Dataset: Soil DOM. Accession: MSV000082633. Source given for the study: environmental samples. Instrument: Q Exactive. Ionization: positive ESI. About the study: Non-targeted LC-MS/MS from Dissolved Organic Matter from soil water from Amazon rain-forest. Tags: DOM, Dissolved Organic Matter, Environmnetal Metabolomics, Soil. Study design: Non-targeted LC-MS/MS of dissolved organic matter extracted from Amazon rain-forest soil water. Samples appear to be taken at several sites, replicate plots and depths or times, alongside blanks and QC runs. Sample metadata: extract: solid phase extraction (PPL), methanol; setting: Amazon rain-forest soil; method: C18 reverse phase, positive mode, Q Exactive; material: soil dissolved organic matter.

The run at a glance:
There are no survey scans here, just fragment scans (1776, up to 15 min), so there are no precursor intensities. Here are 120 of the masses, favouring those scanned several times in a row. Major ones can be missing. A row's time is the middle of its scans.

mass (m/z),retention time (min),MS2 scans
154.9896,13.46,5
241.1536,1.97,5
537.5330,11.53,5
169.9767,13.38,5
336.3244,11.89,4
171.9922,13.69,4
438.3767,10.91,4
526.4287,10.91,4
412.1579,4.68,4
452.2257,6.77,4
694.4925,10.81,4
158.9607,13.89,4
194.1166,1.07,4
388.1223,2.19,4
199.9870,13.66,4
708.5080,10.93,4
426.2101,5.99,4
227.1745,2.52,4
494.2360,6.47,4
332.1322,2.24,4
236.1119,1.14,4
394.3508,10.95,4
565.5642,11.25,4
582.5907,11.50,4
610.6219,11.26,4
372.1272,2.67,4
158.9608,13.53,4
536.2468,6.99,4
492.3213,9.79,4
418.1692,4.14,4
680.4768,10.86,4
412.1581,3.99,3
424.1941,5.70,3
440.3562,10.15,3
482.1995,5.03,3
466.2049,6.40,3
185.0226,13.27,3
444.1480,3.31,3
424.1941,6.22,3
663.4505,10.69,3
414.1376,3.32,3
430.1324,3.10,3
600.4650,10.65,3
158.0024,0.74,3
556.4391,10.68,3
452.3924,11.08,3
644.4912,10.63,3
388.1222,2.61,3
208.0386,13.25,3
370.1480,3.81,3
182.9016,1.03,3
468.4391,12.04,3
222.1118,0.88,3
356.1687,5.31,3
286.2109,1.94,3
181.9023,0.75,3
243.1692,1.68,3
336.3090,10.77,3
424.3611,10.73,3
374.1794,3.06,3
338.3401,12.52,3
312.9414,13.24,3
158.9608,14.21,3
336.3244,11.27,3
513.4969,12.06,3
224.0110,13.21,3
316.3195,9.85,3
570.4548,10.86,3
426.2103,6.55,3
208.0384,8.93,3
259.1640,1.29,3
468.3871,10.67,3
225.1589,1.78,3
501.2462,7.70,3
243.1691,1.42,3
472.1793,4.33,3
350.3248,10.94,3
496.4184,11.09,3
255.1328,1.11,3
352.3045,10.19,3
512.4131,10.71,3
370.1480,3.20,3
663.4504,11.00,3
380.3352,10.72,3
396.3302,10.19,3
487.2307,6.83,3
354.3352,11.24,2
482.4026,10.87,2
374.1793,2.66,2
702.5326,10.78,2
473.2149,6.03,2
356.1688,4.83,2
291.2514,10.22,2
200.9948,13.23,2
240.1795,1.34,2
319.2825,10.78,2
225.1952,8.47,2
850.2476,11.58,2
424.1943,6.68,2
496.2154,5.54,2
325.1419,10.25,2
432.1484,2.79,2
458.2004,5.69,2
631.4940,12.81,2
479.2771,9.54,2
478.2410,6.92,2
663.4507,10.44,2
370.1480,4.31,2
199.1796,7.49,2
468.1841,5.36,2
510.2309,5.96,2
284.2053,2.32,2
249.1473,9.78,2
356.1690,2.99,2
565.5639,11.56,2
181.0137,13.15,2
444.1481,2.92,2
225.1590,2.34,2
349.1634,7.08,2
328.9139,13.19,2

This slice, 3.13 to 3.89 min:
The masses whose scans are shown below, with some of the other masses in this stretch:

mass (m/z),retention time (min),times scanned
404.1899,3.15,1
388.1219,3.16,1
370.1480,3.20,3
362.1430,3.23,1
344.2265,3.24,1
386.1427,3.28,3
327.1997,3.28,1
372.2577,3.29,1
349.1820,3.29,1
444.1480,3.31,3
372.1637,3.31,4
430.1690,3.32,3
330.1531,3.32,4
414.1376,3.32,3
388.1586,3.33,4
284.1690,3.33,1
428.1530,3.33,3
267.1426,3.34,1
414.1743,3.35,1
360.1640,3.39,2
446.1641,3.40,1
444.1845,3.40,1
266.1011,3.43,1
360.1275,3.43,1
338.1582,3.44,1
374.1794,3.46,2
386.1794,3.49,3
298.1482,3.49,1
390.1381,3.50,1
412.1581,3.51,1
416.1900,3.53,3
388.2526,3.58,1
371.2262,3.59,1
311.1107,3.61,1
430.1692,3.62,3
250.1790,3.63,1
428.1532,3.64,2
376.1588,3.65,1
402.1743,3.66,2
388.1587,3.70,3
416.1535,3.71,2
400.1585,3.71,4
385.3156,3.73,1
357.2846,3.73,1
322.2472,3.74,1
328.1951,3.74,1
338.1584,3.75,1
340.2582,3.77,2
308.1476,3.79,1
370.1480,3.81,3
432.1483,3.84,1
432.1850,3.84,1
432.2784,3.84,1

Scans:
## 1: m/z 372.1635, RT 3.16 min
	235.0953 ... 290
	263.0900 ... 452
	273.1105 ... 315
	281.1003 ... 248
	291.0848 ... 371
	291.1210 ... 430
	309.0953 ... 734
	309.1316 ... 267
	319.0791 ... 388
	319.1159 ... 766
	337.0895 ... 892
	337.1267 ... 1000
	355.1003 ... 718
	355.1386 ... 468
Assigned ions: 355.1386 C17H23O8+, 337.1267 C17H21O7+, 319.1159 C17H19O6+, 309.0953 C15H17O7+, 291.1210 C16H19O5+, 263.0900 C14H15O5+. Ion C17H26NO8+, likely [M+NH4]+ of C17H22O8; structure open.

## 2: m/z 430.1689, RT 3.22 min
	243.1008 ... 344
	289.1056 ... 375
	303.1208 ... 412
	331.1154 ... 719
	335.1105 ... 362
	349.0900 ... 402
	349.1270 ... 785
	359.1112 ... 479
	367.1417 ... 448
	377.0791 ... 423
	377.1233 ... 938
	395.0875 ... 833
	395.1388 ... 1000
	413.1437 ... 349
Mass differences fit NH3 to 413.1437. Assigned ions: 359.1112 C19H19O7+, 349.1270 C18H21O7+, 331.1154 C18H19O6+, 303.1208 C17H19O5+. Ion C19H28NO10+, likely [M+NH4]+ of C19H24O10; structure open.

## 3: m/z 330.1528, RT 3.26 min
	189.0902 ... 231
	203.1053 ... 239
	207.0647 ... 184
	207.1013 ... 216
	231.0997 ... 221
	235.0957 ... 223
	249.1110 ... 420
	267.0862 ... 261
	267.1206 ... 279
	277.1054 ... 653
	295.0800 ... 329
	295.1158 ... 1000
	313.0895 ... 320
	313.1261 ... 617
Fragment formulas: 313.1261 C15H21O7+, 295.1158 C15H19O6+, 277.1054 C15H17O5+. Ion C15H24NO7+, likely [M+NH4]+ of C15H20O7; structure open.

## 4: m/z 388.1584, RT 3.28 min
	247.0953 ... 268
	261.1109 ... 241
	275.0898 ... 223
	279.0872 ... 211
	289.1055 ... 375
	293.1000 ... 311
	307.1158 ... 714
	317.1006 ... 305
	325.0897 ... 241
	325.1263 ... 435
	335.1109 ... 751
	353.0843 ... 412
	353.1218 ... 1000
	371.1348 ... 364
Assigned product ions: 353.1218 C17H21O8+, 335.1109 C17H19O7+. Ion C17H26NO9+, likely [M+NH4]+ of C17H22O9; structure open. Likely class: Prenol lipids.

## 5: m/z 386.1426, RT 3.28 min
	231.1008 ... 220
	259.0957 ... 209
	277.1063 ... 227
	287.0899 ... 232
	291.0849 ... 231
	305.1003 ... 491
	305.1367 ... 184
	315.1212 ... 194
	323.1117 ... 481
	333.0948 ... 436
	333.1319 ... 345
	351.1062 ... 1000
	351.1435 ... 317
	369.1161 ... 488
Fragments: 369.1161 C17H21O9+, 351.1062 C17H19O8+, 323.1117 C16H19O7+, 305.1003 C16H17O6+. Ion C17H24NO9+, likely [M+NH4]+ of C17H20O9; structure open.

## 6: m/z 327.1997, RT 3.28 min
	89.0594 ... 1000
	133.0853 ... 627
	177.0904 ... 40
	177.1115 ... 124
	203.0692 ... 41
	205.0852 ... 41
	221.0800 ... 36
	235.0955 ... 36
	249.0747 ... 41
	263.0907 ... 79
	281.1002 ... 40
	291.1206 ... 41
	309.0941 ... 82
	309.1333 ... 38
Assigned ions: 177.1115 C8H17O4+, 177.0904 C11H13O2+, 133.0853 C6H13O3+, 89.0594 C4H9O2+. [M+H]+ of C14H30O8; a weak lead is heptaethylene glycol, OCCOCCOCCOCCOCCOCCOCCO or something close to it.
Candidates for C14H30O8 [M+H]+, with the chance of each: heptaethylene glycol, OCCOCCOCCOCCOCCOCCOCCO 0.14; none of these 0.86

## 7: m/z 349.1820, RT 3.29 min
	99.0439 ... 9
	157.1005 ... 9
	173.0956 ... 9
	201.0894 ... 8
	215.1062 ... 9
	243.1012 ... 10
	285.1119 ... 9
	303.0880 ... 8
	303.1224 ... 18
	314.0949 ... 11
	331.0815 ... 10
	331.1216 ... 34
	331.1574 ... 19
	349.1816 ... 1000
Appears at about the same time as scan 6, and the two masses fit one molecule, C14H30O8, as [M+H]+ there and [M+Na]+ here. So this ion is probably C14H30NaO8+.

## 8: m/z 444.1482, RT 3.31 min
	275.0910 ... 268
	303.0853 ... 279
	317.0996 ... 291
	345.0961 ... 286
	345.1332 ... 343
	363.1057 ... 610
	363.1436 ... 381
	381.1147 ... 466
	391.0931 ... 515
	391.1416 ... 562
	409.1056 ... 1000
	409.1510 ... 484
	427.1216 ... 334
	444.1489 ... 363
Mass differences fit NH3 to 427.1216. Assigned product ions: 427.1216 C19H23O11+, 381.1147 C18H21O9+, 363.1057 C18H19O8+, 317.0996 C17H17O6+. Ion C19H26NO11+, likely [M+NH4]+ of C19H22O11; structure open.

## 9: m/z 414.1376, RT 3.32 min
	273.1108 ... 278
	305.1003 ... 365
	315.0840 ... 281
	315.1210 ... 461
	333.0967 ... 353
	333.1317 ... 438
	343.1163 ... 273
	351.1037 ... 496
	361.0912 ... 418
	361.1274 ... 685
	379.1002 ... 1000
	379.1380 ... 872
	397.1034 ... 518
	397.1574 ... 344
Mass differences fit H2O + NH3 to 379.1002. Fragment formulas: 379.1002 C18H19O9+, 361.0912 C18H17O8+. Ion C18H24NO10+, likely [M+NH4]+ of C18H20O10; structure open.

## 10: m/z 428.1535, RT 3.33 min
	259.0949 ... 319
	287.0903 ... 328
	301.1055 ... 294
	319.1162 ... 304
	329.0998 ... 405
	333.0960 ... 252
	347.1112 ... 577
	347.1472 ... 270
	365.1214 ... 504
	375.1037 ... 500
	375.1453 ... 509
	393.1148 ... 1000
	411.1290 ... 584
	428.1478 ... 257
Ion C19H26NO10+, likely [M+NH4]+ of C19H22O10; structure open. This scan alone may not settle the call.

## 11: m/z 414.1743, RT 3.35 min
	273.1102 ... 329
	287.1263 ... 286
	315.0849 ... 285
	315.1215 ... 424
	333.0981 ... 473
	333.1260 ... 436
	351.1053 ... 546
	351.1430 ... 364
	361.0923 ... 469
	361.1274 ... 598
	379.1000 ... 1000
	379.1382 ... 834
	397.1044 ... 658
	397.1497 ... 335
Mass differences fit H2O + NH3 to 379.1382. Ion C19H28NO9+, likely [M+NH4]+ of C19H24O9; structure open.

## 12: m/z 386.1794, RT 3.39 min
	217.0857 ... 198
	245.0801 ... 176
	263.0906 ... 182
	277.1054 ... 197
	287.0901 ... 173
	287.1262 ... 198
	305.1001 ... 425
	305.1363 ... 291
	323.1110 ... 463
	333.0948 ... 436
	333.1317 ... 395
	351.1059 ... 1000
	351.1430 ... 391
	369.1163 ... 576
Mass differences fit H2O + NH3 to 351.1430. Fragments: 323.1110 C16H19O7+, 305.1001 C16H17O6+. Ion C18H28NO8+, likely [M+NH4]+ of C18H24O8; structure open.

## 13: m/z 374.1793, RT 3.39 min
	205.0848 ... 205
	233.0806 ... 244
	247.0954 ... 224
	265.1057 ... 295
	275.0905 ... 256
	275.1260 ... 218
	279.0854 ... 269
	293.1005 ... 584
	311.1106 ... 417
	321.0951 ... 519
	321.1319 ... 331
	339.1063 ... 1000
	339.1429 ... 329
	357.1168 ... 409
Mass differences fit H2O + NH3 to 339.1429. Fragment formulas: 339.1429 C17H23O7+, 321.1319 C17H21O6+, 311.1106 C15H19O7+, 293.1005 C15H17O6+, 279.0854 C14H15O6+, 265.1057 C14H17O5+. Ion C17H28NO8+, likely [M+NH4]+ of C17H24O8; structure open.

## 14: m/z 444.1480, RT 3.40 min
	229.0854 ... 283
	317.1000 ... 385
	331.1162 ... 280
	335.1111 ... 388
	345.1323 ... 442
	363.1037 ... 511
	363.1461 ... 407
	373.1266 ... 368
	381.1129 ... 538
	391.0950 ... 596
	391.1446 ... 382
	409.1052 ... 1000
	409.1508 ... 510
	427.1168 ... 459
Fragments: 335.1111 C17H19O7+, 317.1000 C17H17O6+. The ion is C19H26NO11+.

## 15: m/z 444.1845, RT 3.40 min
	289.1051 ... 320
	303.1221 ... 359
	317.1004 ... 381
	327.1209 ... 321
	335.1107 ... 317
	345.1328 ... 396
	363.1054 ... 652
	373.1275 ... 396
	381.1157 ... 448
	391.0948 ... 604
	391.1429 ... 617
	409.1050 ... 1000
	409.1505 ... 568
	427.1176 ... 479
Peaks explained: 381.1157 C18H21O9+, 373.1275 C20H21O7+, 363.1054 C18H19O8+, 345.1328 C19H21O6+, 317.1004 C17H17O6+, 303.1221 C17H19O5+. Ion C20H30NO10+, likely [M+NH4]+ of C20H26O10; structure open.

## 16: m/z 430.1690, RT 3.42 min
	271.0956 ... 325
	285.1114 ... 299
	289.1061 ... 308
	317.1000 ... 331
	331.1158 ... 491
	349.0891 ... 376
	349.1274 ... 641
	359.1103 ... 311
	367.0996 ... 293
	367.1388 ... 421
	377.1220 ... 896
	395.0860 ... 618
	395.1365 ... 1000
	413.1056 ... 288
Assigned ions: 377.1220 C19H21O8+, 349.1274 C18H21O7+. Ion C19H28NO10+, likely [M+NH4]+ of C19H24O10; structure open.

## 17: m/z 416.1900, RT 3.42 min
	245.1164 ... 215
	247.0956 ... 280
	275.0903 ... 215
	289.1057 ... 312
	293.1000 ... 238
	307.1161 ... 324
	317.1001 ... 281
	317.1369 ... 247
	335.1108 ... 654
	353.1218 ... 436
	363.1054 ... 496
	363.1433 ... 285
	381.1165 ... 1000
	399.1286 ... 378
Reads as metal adduct ion.

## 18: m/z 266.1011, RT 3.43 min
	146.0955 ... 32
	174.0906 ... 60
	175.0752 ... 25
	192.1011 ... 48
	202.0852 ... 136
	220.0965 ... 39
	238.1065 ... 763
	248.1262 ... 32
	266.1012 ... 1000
Assigned ions: 238.1065 C12H16NO4+, 202.0852 C12H12NO2+, 192.1011 C11H14NO2+, 174.0906 C11H12NO+. The ion is C13H16NO5+.

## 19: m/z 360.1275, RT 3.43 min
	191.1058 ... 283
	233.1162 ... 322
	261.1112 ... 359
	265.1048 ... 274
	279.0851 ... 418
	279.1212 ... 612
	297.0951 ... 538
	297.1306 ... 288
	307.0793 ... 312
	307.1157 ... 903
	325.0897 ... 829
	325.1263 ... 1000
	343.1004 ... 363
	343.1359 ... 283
Mass differences fit NH3 to 343.1004, H2O + NH3 to 325.0897. Assigned ions: 325.0897 C15H17O8+, 297.0951 C14H17O7+, 279.0851 C14H15O6+. Ion C15H22NO9+, likely [M+NH4]+ of C15H18O9; structure open.

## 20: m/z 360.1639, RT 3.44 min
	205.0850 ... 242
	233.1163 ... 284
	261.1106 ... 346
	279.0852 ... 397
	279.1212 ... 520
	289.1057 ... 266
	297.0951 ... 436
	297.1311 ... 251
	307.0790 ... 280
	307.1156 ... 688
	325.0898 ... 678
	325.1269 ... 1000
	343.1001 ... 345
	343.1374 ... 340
Peaks explained: 325.1269 C16H21O7+, 307.1156 C16H19O6+, 279.1212 C15H19O5+. Ion C16H26NO8+, likely [M+NH4]+ of C16H22O8; structure open.

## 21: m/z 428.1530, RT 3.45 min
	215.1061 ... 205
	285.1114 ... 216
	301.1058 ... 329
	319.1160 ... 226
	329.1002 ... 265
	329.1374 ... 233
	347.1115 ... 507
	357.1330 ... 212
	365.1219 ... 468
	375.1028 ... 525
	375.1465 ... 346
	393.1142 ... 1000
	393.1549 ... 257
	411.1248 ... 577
Assigned ions: 365.1219 C18H21O8+, 347.1115 C18H19O7+, 329.1002 C18H17O6+, 301.1058 C17H17O5+. Ion C19H26NO10+, likely [M+NH4]+ of C19H22O10; structure open.

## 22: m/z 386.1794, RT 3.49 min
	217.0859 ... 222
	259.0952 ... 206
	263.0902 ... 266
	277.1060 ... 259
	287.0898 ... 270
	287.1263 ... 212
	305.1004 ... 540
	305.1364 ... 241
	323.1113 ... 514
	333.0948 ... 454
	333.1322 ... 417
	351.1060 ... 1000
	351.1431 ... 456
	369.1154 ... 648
Mass differences fit H2O + NH3 to 351.1431. Fragment formulas: 351.1431 C18H23O7+, 333.1322 C18H21O6+, 323.1113 C16H19O7+, 305.1004 C16H17O6+, 287.0898 C16H15O5+, 277.1060 C15H17O5+. Ion C18H28NO8+, likely [M+NH4]+ of C18H24O8; structure open.

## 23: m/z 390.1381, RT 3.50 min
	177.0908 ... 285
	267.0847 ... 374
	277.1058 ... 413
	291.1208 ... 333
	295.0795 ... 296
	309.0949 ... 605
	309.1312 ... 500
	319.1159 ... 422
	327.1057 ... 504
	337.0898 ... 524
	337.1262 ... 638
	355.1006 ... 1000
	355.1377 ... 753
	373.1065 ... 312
Reads as metal adduct ion.

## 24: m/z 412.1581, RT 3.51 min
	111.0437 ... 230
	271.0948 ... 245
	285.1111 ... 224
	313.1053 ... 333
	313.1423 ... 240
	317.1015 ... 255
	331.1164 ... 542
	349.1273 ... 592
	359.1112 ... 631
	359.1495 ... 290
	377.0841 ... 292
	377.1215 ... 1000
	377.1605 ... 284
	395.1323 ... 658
Mass differences fit NH3 to 395.1323, H2O + NH3 to 377.1215. Peaks explained: 395.1323 C19H23O9+, 377.1215 C19H21O8+, 359.1112 C19H19O7+. Ion C19H26NO9+, likely [M+NH4]+ of C19H22O9; structure open.

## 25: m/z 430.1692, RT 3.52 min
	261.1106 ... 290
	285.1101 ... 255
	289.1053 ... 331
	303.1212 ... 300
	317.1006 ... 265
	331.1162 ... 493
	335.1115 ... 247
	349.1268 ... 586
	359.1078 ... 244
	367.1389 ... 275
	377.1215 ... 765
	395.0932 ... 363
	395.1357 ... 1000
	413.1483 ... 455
Assigned product ions: 377.1215 C19H21O8+, 349.1268 C18H21O7+, 331.1162 C18H19O6+. Ion C19H28NO10+, likely [M+NH4]+ of C19H24O10; structure open.

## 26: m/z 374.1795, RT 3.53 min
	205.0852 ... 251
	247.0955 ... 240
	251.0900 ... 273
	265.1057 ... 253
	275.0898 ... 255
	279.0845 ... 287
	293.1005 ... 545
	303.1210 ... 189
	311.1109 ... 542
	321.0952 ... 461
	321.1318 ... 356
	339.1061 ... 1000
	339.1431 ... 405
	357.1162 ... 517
Mass differences fit H2O + NH3 to 339.1431. Peaks explained: 339.1431 C17H23O7+, 321.1318 C17H21O6+, 311.1109 C15H19O7+, 293.1005 C15H17O6+. Ion C17H28NO8+, likely [M+NH4]+ of C17H24O8; structure open.

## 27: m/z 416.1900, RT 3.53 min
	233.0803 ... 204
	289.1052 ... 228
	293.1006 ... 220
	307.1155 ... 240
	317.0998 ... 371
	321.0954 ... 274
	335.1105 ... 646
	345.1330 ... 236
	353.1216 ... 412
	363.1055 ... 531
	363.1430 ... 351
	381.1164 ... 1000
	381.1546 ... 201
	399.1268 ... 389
Mass differences fit H2O + NH3 to 381.1546. Ion C19H30NO9+, likely [M+NH4]+ of C19H26O9; structure open.

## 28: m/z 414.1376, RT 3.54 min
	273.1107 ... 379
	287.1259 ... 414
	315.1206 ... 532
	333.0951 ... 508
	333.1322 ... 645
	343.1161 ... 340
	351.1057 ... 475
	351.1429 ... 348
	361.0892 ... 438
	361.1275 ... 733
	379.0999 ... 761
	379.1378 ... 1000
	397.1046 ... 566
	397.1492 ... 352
Reads as metal adduct ion.

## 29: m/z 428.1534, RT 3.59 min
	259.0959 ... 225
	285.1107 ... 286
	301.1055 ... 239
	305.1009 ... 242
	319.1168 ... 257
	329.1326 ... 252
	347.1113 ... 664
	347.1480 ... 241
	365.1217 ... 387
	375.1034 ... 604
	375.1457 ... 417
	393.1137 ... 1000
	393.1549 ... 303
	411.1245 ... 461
Fragments: 365.1217 C18H21O8+, 347.1113 C18H19O7+, 319.1168 C17H19O6+, 305.1009 C16H17O6+, 301.1055 C17H17O5+, 285.1107 C17H17O4+. Ion C19H26NO10+, likely [M+NH4]+ of C19H22O10; structure open.

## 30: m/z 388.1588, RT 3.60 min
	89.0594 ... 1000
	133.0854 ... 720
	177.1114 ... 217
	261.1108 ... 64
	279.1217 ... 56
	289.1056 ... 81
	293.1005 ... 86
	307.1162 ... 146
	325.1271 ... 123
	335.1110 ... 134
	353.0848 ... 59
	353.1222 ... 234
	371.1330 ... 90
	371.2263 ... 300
Mass differences fit H2O + NH3 to 353.1222. Fragment formulas: 353.1222 C17H21O8+, 335.1110 C17H19O7+, 307.1162 C16H19O6+, 177.1114 C8H17O4+, 133.0854 C6H13O3+, 89.0594 C4H9O2+. Ion C17H26NO9+, likely [M+NH4]+ of C17H22O9; structure open.

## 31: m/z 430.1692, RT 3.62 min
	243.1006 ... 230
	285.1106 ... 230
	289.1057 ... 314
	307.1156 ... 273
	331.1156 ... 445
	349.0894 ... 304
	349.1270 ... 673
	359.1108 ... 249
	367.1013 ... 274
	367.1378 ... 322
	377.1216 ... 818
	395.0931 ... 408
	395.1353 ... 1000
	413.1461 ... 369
Assigned product ions: 377.1216 C19H21O8+, 349.1270 C18H21O7+, 331.1156 C18H19O6+. Ion C19H28NO10+, likely [M+NH4]+ of C19H24O10; structure open.

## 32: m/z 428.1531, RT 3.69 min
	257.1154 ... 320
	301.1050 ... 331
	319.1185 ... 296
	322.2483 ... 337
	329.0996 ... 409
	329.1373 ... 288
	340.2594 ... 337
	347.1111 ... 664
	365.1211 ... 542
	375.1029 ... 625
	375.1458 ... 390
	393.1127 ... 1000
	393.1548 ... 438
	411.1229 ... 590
Assigned product ions: 365.1211 C18H21O8+, 347.1111 C18H19O7+. Ion C19H26NO10+, likely [M+NH4]+ of C19H22O10; structure open.

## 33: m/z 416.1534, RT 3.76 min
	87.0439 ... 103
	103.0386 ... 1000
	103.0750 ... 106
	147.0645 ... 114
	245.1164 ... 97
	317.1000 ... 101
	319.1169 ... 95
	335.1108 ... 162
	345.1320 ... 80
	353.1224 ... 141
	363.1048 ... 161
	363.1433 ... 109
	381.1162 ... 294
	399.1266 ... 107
Assigned ions: 381.1162 C18H21O9+, 363.1048 C18H19O8+, 335.1108 C17H19O7+, 103.0386 C4H7O3+. Ion C18H26NO10+, likely [M+NH4]+ of C18H22O10; structure open.

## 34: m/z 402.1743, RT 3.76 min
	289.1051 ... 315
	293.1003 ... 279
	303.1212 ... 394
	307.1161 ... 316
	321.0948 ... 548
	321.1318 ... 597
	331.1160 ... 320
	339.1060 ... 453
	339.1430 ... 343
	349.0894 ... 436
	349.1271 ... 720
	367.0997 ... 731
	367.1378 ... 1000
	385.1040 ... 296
Fragment formulas: 367.1378 C18H23O8+, 349.1271 C18H21O7+, 339.1060 C16H19O8+, 321.1318 C17H21O6+, 321.0948 C16H17O7+, 303.1212 C17H19O5+. Ion C18H28NO9+, likely [M+NH4]+ of C18H24O9; structure open.

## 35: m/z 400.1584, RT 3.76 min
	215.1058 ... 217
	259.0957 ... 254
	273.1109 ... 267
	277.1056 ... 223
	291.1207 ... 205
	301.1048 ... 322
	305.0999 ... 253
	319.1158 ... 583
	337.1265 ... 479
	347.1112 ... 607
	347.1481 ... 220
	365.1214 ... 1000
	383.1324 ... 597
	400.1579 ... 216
Fragments: 383.1324 C18H23O9+, 365.1214 C18H21O8+, 347.1112 C18H19O7+. Ion C18H26NO9+, likely [M+NH4]+ of C18H22O9; structure open.

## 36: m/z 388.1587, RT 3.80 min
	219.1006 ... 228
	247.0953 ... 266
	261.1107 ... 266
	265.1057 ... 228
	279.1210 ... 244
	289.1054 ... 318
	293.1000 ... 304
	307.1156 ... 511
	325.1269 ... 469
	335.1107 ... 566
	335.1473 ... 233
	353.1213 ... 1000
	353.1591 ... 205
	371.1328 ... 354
Assigned product ions: 353.1213 C17H21O8+, 335.1107 C17H19O7+. Ion C17H26NO9+, likely [M+NH4]+ of C17H22O9; structure open. Likely class: Prenol lipids.

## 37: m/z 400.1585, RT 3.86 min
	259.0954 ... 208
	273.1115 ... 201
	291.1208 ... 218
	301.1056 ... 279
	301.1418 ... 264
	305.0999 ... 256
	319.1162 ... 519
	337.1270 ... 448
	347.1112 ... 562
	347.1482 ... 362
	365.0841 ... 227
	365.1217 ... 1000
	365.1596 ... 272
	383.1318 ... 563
Assigned ions: 383.1318 C18H23O9+, 365.1217 C18H21O8+. Ion C18H26NO9+, likely [M+NH4]+ of C18H22O9; structure open.

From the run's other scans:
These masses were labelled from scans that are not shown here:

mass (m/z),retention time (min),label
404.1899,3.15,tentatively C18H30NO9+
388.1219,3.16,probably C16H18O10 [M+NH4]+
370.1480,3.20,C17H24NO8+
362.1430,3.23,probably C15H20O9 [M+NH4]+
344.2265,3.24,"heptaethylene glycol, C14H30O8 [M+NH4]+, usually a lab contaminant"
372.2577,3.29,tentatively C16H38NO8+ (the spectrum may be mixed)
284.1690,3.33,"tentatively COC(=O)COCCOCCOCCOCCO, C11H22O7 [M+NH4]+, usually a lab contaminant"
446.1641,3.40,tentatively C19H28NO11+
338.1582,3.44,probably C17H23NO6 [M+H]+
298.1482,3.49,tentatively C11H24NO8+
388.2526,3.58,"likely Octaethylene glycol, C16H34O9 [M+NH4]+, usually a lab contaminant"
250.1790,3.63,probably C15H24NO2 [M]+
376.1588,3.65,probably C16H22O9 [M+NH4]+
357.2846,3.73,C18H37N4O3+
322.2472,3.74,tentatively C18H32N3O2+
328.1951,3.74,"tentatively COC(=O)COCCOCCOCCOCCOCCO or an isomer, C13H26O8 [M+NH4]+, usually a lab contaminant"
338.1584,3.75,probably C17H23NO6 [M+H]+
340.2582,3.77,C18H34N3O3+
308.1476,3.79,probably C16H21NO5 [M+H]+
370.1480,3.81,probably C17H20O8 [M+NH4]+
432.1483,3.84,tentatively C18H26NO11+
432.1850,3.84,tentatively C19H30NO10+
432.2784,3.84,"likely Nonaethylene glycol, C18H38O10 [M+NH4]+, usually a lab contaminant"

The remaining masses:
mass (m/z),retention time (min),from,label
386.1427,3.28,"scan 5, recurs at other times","probably C17H20O9 [M+NH4]+ (perhaps background, or a peak's tail)"
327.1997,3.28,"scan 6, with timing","probably [M+H]+ of the molecule that gives 344.2265 (heptaethylene glycol), usually a lab contaminant"
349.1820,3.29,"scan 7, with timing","probably [M+Na]+ of the molecule that gives 344.2265 (heptaethylene glycol), usually a lab contaminant"
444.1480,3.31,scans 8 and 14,probably C19H22O11 [M+NH4]+
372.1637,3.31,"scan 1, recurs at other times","probably C17H22O8 [M+NH4]+ (perhaps background, or a peak's tail)"
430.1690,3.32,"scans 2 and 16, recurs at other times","probably C19H24O10 [M+NH4]+ (perhaps background, or a peak's tail)"
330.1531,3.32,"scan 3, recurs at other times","probably C15H20O7 [M+NH4]+ (perhaps background, or a peak's tail)"
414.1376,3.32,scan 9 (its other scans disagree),probably C18H20O10 [M+NH4]+
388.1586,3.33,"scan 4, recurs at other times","probably C17H22O9 [M+NH4]+ (perhaps background, or a peak's tail)"
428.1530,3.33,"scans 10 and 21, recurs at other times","probably C19H22O10 [M+NH4]+ (perhaps background, or a peak's tail)"
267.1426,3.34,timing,"probably [M+H]+ of the molecule that gives 284.1690 (tentatively COC(=O)COCCOCCOCCOCCO), usually a lab contaminant"
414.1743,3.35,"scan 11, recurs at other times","probably C19H24O9 [M+NH4]+ (perhaps background, or a peak's tail)"
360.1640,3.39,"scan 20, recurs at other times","probably C16H22O8 [M+NH4]+ (perhaps background, or a peak's tail)"
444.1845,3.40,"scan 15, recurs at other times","probably C20H26O10 [M+NH4]+ (perhaps background, or a peak's tail)"
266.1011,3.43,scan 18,C13H16NO5+
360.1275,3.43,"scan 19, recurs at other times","probably C15H18O9 [M+NH4]+ (perhaps background, or a peak's tail)"
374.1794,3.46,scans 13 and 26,probably C17H24O8 [M+NH4]+
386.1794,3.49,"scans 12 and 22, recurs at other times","probably C18H24O8 [M+NH4]+ (perhaps background, or a peak's tail)"
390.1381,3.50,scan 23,probably a metal adduct ion
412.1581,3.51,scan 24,probably C19H22O9 [M+NH4]+
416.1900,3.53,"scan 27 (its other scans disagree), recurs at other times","probably C19H26O9 [M+NH4]+ (perhaps background, or a peak's tail)"
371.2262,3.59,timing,"probably [M+H]+ of the molecule that gives 388.2526 (likely Octaethylene glycol), usually a lab contaminant"
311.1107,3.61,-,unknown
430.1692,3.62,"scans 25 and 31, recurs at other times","probably C19H24O10 [M+NH4]+ (perhaps background, or a peak's tail)"
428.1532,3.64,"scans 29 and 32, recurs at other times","probably C19H22O10 [M+NH4]+ (perhaps background, or a peak's tail)"
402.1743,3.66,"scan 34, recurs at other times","probably C18H24O9 [M+NH4]+ (perhaps background, or a peak's tail)"
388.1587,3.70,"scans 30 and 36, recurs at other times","probably C17H22O9 [M+NH4]+ (perhaps background, or a peak's tail)"
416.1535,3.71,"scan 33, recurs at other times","probably C18H22O10 [M+NH4]+ (perhaps background, or a peak's tail)"
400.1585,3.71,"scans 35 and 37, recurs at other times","probably C18H22O9 [M+NH4]+ (perhaps background, or a peak's tail)"
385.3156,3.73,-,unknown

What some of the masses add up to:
- At 3.24 min, 3 masses probably come from one molecule, heptaethylene glycol (C14H30O8), usually a lab contaminant: 344.2265 [M+NH4]+, 327.1997 [M+H]+ and 349.1820 [M+Na]+.
- At 3.33 min, 2 masses probably come from one molecule, tentatively COC(=O)COCCOCCOCCOCCO (C11H22O7), usually a lab contaminant: 284.1690 [M+NH4]+ and 267.1426 [M+H]+.
- At 3.58 min, 2 masses probably come from one molecule, likely Octaethylene glycol (C16H34O9), usually a lab contaminant: 388.2526 [M+NH4]+ and 371.2262 [M+H]+.